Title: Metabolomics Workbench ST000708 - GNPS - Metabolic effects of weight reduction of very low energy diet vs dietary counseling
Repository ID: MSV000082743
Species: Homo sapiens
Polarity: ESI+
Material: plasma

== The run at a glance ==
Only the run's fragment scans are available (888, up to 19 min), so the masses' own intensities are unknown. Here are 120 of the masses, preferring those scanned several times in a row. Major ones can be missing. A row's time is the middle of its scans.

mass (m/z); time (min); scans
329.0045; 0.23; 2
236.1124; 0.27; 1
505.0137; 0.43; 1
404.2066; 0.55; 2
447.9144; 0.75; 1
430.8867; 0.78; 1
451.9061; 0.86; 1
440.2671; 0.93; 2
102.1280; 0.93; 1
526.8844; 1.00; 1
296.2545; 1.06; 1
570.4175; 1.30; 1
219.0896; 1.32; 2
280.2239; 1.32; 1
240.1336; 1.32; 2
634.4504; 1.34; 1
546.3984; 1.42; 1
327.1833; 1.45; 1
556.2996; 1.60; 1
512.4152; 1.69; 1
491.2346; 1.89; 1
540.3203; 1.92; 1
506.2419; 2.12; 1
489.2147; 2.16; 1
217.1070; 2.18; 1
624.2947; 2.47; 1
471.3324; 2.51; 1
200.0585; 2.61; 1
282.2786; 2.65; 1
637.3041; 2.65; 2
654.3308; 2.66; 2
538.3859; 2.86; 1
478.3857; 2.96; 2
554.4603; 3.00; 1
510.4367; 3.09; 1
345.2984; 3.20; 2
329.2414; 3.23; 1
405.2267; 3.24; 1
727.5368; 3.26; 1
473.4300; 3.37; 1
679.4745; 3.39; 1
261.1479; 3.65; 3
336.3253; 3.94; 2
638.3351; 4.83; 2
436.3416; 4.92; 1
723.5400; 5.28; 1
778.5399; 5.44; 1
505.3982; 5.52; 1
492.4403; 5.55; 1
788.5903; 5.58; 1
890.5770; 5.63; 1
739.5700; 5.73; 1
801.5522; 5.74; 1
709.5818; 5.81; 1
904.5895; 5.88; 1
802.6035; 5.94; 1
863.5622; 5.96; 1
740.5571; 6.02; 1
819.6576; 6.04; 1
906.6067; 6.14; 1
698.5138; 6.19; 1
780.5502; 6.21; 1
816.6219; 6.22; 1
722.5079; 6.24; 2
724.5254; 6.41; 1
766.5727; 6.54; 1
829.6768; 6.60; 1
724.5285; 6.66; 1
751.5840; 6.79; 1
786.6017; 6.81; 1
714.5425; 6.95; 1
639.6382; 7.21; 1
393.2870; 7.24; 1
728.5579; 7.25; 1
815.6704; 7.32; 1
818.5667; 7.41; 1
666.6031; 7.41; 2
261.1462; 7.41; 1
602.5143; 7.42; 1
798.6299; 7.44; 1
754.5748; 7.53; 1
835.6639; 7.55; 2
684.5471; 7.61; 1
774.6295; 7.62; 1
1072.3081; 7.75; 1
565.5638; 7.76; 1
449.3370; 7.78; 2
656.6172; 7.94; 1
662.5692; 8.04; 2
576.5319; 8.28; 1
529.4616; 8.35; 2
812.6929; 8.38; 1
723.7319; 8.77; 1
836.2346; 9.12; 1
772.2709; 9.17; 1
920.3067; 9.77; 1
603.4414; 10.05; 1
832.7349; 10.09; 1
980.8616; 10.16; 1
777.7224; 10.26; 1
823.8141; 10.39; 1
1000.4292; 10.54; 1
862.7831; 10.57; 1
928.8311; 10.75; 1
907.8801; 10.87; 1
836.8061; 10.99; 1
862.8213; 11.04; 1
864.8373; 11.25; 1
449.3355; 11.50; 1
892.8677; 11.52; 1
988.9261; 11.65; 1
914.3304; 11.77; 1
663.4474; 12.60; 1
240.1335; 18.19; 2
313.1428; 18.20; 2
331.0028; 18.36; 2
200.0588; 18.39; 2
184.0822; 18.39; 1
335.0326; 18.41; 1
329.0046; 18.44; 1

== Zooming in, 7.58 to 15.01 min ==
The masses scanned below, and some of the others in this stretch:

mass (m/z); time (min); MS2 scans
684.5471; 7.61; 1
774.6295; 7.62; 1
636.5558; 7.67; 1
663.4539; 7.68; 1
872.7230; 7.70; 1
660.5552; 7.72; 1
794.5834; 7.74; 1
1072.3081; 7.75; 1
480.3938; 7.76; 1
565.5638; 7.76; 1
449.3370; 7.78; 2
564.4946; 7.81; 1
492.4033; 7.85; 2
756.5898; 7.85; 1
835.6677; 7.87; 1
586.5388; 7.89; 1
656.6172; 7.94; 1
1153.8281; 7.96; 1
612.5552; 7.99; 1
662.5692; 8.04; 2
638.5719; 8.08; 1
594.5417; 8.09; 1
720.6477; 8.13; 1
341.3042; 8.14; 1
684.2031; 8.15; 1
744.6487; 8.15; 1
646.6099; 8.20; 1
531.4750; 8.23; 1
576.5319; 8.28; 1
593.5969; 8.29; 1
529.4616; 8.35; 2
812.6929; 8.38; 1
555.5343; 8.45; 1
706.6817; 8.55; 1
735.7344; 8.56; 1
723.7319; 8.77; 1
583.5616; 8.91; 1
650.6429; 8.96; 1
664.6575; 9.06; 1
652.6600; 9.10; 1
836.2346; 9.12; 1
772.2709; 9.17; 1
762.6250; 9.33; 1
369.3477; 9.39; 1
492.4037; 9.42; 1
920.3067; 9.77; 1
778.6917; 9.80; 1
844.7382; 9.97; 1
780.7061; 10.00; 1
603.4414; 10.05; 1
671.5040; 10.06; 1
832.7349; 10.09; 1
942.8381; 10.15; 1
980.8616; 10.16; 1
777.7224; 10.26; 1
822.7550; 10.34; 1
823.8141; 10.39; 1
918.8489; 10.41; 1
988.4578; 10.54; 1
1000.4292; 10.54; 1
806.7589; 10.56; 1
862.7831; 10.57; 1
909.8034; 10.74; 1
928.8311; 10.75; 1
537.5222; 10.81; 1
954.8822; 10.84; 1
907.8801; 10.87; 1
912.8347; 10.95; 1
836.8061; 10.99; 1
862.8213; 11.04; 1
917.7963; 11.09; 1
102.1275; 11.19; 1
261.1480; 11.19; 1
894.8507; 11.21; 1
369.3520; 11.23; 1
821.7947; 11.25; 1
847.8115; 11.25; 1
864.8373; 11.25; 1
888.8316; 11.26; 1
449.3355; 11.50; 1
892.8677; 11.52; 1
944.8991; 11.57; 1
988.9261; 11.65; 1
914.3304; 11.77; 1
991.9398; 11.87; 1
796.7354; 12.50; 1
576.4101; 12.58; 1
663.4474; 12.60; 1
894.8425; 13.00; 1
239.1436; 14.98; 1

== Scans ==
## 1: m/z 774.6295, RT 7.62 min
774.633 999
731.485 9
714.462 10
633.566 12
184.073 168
Tentatively the lipid PC O-36:2 (C44H86NO7P, [M+H]+). What was isolated is the M+2 isotope of that ion.

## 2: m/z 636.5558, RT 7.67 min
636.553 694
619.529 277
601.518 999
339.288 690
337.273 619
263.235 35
DG 18:1_18:2, C39H70O5, [M+NH4]+; diacylglycerol by its class-specific fragments.
Peak formulas, by exact mass:
337.273 = C21H37O3+
339.288 = C21H39O3+
601.518 = C39H69O4+ loss of H2O + NH3
619.529 = C39H71O5+ loss of NH3
636.553 = C39H74NO5+ (precursor)

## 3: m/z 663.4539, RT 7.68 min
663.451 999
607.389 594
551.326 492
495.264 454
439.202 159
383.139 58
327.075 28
[M+H]+, C42H63O4P, CC(C)(C)c1cc(C(C)(C)C)ccc1OP(=O)(Oc1ccc(C(C)(C)C)cc1C(C)(C)C)Oc1ccc(C(C)(C)C)cc1C(C)(C)C, Tris(2,4-di-tert-butylphenyl)phosphate [level 2]. (Organic acids and derivatives / Organic phosphoric acids and derivatives).
Peak formulas, by exact mass:
383.139 = C22H24O4P+
439.202 = C26H32O4P+
495.264 = C30H40O4P+
551.326 = C34H48O4P+
607.389 = C38H56O4P+ loss of C4H8
663.451 = C42H64O4P+ (precursor)

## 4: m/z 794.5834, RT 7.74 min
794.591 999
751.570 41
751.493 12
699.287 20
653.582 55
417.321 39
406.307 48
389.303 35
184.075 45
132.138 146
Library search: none. Formula: undetermined. Low-mass fragments fit 132.138 C7H18NO+.

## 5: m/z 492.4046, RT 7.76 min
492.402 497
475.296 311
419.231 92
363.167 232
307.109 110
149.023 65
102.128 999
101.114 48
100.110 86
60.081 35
Best ion formula, uncertain: C30H54NO4+. This spectrum alone may not be enough to confirm it.
Peak formulas, by exact mass:
149.023 = C8H5O3+
492.402 = C30H54NO4+ (precursor)

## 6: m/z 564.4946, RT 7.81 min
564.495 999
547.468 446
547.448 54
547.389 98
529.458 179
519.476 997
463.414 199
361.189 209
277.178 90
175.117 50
Best ion formula, uncertain: C35H66NO4+.
Peak formulas, by exact mass:
277.178 = C17H25O3+
463.414 = C30H55O3+
519.476 = C34H63O3+ loss of CH3NO
529.458 = C35H61O3+ loss of H2O + NH3
547.468 = C35H63O4+ loss of NH3
564.495 = C35H66NO4+ (precursor)

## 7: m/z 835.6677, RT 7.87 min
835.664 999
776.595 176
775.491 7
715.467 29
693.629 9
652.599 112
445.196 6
Best ion formula, uncertain: C49H92N2O6P+.
Peak formulas, by exact mass:
652.599 = C44H78NO2+
776.595 = C46H83NO6P+ loss of C3H9N
835.664 = C49H92N2O6P+ (precursor)

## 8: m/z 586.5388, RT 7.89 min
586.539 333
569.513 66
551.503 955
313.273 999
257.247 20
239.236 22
[M+NH4]+ of DG 16:0_16:0, C35H68O5 (rule-based lipid annotation).
Peak formulas, by exact mass:
313.273 = C19H37O3+
551.503 = C35H67O4+ loss of H2O + NH3
569.513 = C35H69O5+ loss of NH3
586.539 = C35H72NO5+ (precursor)

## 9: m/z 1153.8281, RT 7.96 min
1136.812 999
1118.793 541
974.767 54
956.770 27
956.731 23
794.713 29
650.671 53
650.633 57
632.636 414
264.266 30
Best ion formula, uncertain: C60H117N2O18+. This ion alone may not settle the call.

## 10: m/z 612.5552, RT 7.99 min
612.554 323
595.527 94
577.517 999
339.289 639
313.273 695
The fragments point to diacylglycerol: DG 16:0_18:1, C37H70O5, [M+NH4]+.
Peak formulas, by exact mass:
313.273 = C19H37O3+
339.289 = C21H39O3+
577.517 = C37H69O4+ loss of H2O + NH3
595.527 = C37H71O5+ loss of NH3
612.554 = C37H74NO5+ (precursor)

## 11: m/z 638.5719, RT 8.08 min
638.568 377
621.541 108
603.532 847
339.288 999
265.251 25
The fragments point to diacylglycerol: DG 18:1_18:1, C39H72O5, [M+NH4]+.
Peak formulas, by exact mass:
339.288 = C21H39O3+
603.532 = C39H71O4+ loss of H2O + NH3
621.541 = C39H73O5+ loss of NH3
638.568 = C39H76NO5+ (precursor)

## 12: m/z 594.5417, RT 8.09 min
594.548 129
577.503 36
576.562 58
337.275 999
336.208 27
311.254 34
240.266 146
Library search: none. Tentative formulas, best first: C37H72NO4+ 0.21.

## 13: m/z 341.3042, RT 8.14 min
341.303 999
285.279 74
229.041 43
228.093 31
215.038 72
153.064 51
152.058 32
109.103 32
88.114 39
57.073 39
Best ion formula, uncertain: C21H41O3+.

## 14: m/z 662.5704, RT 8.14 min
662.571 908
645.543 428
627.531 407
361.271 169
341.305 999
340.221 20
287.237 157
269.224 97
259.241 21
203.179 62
DG 18:0_20:4, C41H72O5, [M+NH4]+; diacylglycerol by its class-specific fragments.
Peak formulas, by exact mass:
203.179 = C15H23+
269.224 = C20H29+
287.237 = C20H31O+
341.305 = C21H41O3+
361.271 = C23H37O3+
627.531 = C41H71O4+ loss of H2O + NH3
645.543 = C41H73O5+ loss of NH3
662.571 = C41H76NO5+ (precursor)

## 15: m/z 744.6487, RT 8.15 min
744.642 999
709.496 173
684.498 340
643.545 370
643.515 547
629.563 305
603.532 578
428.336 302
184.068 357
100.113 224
Best ion formula, uncertain: C47H86NO5+.

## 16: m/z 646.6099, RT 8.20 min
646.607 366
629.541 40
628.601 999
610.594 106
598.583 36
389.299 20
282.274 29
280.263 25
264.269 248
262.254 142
Ion C42H80NO3+, likely [M+H]+ of C42H79NO3; structure open. Class: Sphingolipids.
Peak formulas, by exact mass:
262.254 = C18H32N+
264.269 = C18H34N+
610.594 = C42H76NO+ loss of 2 H2O
628.601 = C42H78NO2+ loss of H2O
646.607 = C42H80NO3+ (precursor)

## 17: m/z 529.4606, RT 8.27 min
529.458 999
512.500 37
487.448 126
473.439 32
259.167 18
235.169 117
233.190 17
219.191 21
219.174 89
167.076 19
[M+H]+ of C35H60O3; a weak lead is CCCCCCCCCCCCCCCCCCOC(=O)C=Cc1cc(C(C)(C)C)c(O)c(C(C)(C)C)c1 or something close to it. A better scan would help confirm this.
Peak formulas, by exact mass:
219.174 = C15H23O+
233.190 = C16H25O+
235.169 = C15H23O2+
259.167 = C17H23O2+
487.448 = C33H59O2+ loss of C2H2O
529.458 = C35H61O3+ (precursor)

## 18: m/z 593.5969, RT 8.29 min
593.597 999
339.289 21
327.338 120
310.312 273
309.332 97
The ion is C38H77N2O2+. A better scan would help confirm this.

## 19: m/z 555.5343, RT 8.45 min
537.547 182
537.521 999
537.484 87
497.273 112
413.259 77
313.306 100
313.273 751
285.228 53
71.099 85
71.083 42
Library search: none. Tentative formulas, best first: C35H71O4+ 0.96. The first would be C35H70O4 as [M+H]+. Under C35H71O4+: fragments: 537.521 C35H69O3+, 313.273 C19H37O3+. Neutral losses: H2O to 537.521.

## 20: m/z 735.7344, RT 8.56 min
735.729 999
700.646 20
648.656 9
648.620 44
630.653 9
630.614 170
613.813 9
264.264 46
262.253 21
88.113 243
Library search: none. Tentative formulas, best first: C47H95N2O3+ 0.09. Low-mass fragments fit 88.113 C5H14N+.

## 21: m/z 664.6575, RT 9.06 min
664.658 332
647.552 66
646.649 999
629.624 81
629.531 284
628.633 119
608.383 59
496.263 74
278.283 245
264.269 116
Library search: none. Tentative formulas, best first: C43H86NO3+ 0.92. The first would be C43H85NO3 as [M+H]+. Under C43H86NO3+: fragments: 646.649 C43H84NO2+, 629.624 C43H81O2+, 278.283 C19H36N+, 264.269 C18H34N+. Neutral losses: 2 H2O to 628.633.

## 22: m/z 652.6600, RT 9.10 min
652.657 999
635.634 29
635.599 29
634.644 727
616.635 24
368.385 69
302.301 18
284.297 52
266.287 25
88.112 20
The ion is C42H86NO3+. A better scan would help confirm this.

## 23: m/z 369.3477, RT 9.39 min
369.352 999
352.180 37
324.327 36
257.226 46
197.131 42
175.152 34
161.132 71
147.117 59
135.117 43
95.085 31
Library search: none. Tentative formulas, best first: C22H45N2O2+ 0.32. Neutral losses: CH3NO to 324.327. Low-mass fragments fit 161.132 C12H17+, 147.117 C11H15+, 135.117 C10H15+, 95.085 C7H11+.

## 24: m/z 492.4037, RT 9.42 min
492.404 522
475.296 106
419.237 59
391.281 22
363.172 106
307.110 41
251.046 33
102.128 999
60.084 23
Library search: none. Tentative formulas, best first: C30H54NO4+ 0.42. Low-mass fragments fit 102.128 C6H16N+.

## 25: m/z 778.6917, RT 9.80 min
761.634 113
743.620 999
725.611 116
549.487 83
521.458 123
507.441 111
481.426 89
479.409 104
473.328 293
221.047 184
The ion is C48H92NO6+.

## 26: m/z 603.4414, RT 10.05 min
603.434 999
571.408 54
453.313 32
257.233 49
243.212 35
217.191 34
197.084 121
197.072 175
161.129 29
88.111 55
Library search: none. Formula: undetermined. Low-mass fragments fit 88.111 C5H14N+.

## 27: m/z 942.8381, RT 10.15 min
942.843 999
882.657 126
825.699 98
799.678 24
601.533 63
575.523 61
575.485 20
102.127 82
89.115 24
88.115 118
Best ion formula, uncertain: C60H110NO6+. What was isolated is the M+2 isotope of that ion.

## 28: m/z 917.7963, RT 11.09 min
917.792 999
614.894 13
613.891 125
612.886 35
Best ion formula, uncertain: C59H106NaO5+. This ion alone may not settle the call.

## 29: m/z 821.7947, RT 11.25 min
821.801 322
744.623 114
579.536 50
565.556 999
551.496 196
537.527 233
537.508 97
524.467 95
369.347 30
Best ion formula, uncertain: C53H105O5+.
Peak formulas, by exact mass:
565.556 = C37H73O3+
579.536 = C37H71O4+
821.801 = C53H105O5+ (precursor)

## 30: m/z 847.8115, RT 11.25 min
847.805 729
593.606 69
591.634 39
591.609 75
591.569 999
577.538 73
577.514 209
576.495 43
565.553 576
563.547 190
Best ion formula, uncertain: C55H107O5+.
Peak formulas, by exact mass:
565.553 = C37H73O3+
591.569 = C39H75O3+
591.609 = C40H79O2+
847.805 = C55H107O5+ (precursor)

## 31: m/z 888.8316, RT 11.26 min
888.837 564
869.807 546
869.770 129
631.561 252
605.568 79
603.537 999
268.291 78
Best ion formula, uncertain: C57H110NO5+. A better scan would help confirm this.

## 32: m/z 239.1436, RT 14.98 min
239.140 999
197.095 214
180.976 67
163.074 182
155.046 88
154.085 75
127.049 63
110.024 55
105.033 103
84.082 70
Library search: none. Formula: undetermined.

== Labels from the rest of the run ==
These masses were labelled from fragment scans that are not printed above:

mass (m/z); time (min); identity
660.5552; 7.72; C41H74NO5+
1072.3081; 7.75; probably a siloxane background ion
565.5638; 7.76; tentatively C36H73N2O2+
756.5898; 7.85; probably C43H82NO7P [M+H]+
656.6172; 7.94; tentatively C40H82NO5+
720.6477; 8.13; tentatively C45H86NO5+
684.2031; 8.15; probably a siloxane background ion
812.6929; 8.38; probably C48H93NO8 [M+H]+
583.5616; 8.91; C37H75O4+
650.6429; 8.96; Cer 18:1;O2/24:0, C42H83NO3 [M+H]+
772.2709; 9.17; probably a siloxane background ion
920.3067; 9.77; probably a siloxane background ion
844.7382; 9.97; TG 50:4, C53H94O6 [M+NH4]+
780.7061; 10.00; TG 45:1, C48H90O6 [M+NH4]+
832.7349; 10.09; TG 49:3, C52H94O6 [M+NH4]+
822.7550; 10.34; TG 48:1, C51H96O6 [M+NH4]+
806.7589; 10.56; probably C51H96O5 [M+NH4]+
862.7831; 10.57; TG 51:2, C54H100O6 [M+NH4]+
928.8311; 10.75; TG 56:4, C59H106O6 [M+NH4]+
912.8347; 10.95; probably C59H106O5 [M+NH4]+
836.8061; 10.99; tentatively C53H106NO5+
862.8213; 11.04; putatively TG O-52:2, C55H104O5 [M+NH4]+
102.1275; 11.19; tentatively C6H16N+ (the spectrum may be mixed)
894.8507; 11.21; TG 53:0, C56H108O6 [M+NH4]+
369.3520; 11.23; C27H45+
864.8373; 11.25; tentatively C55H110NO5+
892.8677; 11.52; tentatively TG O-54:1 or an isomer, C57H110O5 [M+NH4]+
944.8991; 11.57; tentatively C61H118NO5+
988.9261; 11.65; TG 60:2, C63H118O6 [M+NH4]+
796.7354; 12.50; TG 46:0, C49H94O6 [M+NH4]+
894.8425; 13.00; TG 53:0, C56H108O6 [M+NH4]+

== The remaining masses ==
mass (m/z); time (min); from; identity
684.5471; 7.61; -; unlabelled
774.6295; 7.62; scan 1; perhaps an isotope peak of C44H87NO7P+
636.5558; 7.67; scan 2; DG 18:1_18:2, C39H70O5 [M+NH4]+
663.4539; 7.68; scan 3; putatively Tris(2,4-di-tert-butylphenyl)phosphate, C42H63O4P [M+H]+, usually a lab contaminant
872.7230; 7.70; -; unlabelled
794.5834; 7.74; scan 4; unlabelled
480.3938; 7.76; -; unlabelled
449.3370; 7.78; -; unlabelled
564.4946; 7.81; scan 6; tentatively C35H66NO4+
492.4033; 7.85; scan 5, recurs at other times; tentatively C30H54NO4+ (perhaps background, or a peak's tail)
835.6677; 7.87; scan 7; tentatively C49H92N2O6P+
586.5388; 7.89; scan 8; DG 16:0_16:0, C35H68O5 [M+NH4]+
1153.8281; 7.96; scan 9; tentatively C60H117N2O18+
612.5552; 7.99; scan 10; DG 16:0_18:1, C37H70O5 [M+NH4]+
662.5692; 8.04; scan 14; DG 18:0_20:4, C41H72O5 [M+NH4]+
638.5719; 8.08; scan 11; DG 18:1_18:1, C39H72O5 [M+NH4]+
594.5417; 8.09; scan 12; unlabelled
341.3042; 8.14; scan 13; tentatively C21H41O3+
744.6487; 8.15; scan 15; tentatively C47H86NO5+
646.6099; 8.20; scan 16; probably C42H79NO3 [M+H]+
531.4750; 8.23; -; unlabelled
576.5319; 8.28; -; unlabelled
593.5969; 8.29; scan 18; probably C38H77N2O2+
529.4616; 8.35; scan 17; tentatively CCCCCCCCCCCCCCCCCCOC(=O)C=Cc1cc(C(C)(C)C)c(O)c(C(C)(C)C)c1 or an isomer, C35H60O3 [M+H]+, usually a lab contaminant
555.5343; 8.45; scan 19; unlabelled
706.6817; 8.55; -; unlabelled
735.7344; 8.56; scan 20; unlabelled
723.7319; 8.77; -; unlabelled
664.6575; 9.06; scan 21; unlabelled
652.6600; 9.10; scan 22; probably C42H86NO3+
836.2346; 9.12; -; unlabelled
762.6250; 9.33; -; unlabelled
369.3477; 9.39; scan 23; unlabelled
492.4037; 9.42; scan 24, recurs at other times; unlabelled (perhaps background, or a peak's tail)
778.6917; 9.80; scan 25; probably C48H92NO6+
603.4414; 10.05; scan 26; unlabelled
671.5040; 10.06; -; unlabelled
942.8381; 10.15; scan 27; perhaps an isotope peak of C60H110NO6+
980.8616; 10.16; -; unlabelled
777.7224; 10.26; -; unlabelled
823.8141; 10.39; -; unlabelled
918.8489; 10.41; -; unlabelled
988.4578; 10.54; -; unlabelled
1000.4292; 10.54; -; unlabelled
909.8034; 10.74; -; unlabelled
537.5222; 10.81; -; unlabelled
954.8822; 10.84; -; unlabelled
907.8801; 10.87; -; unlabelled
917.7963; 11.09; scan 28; tentatively C59H106NaO5+
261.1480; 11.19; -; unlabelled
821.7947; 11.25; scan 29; tentatively C53H105O5+
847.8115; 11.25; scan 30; tentatively C55H107O5+
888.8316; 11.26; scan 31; tentatively C57H110NO5+
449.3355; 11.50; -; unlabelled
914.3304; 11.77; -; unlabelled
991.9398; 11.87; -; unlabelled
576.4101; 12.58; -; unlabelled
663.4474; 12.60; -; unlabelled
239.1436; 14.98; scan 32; unlabelled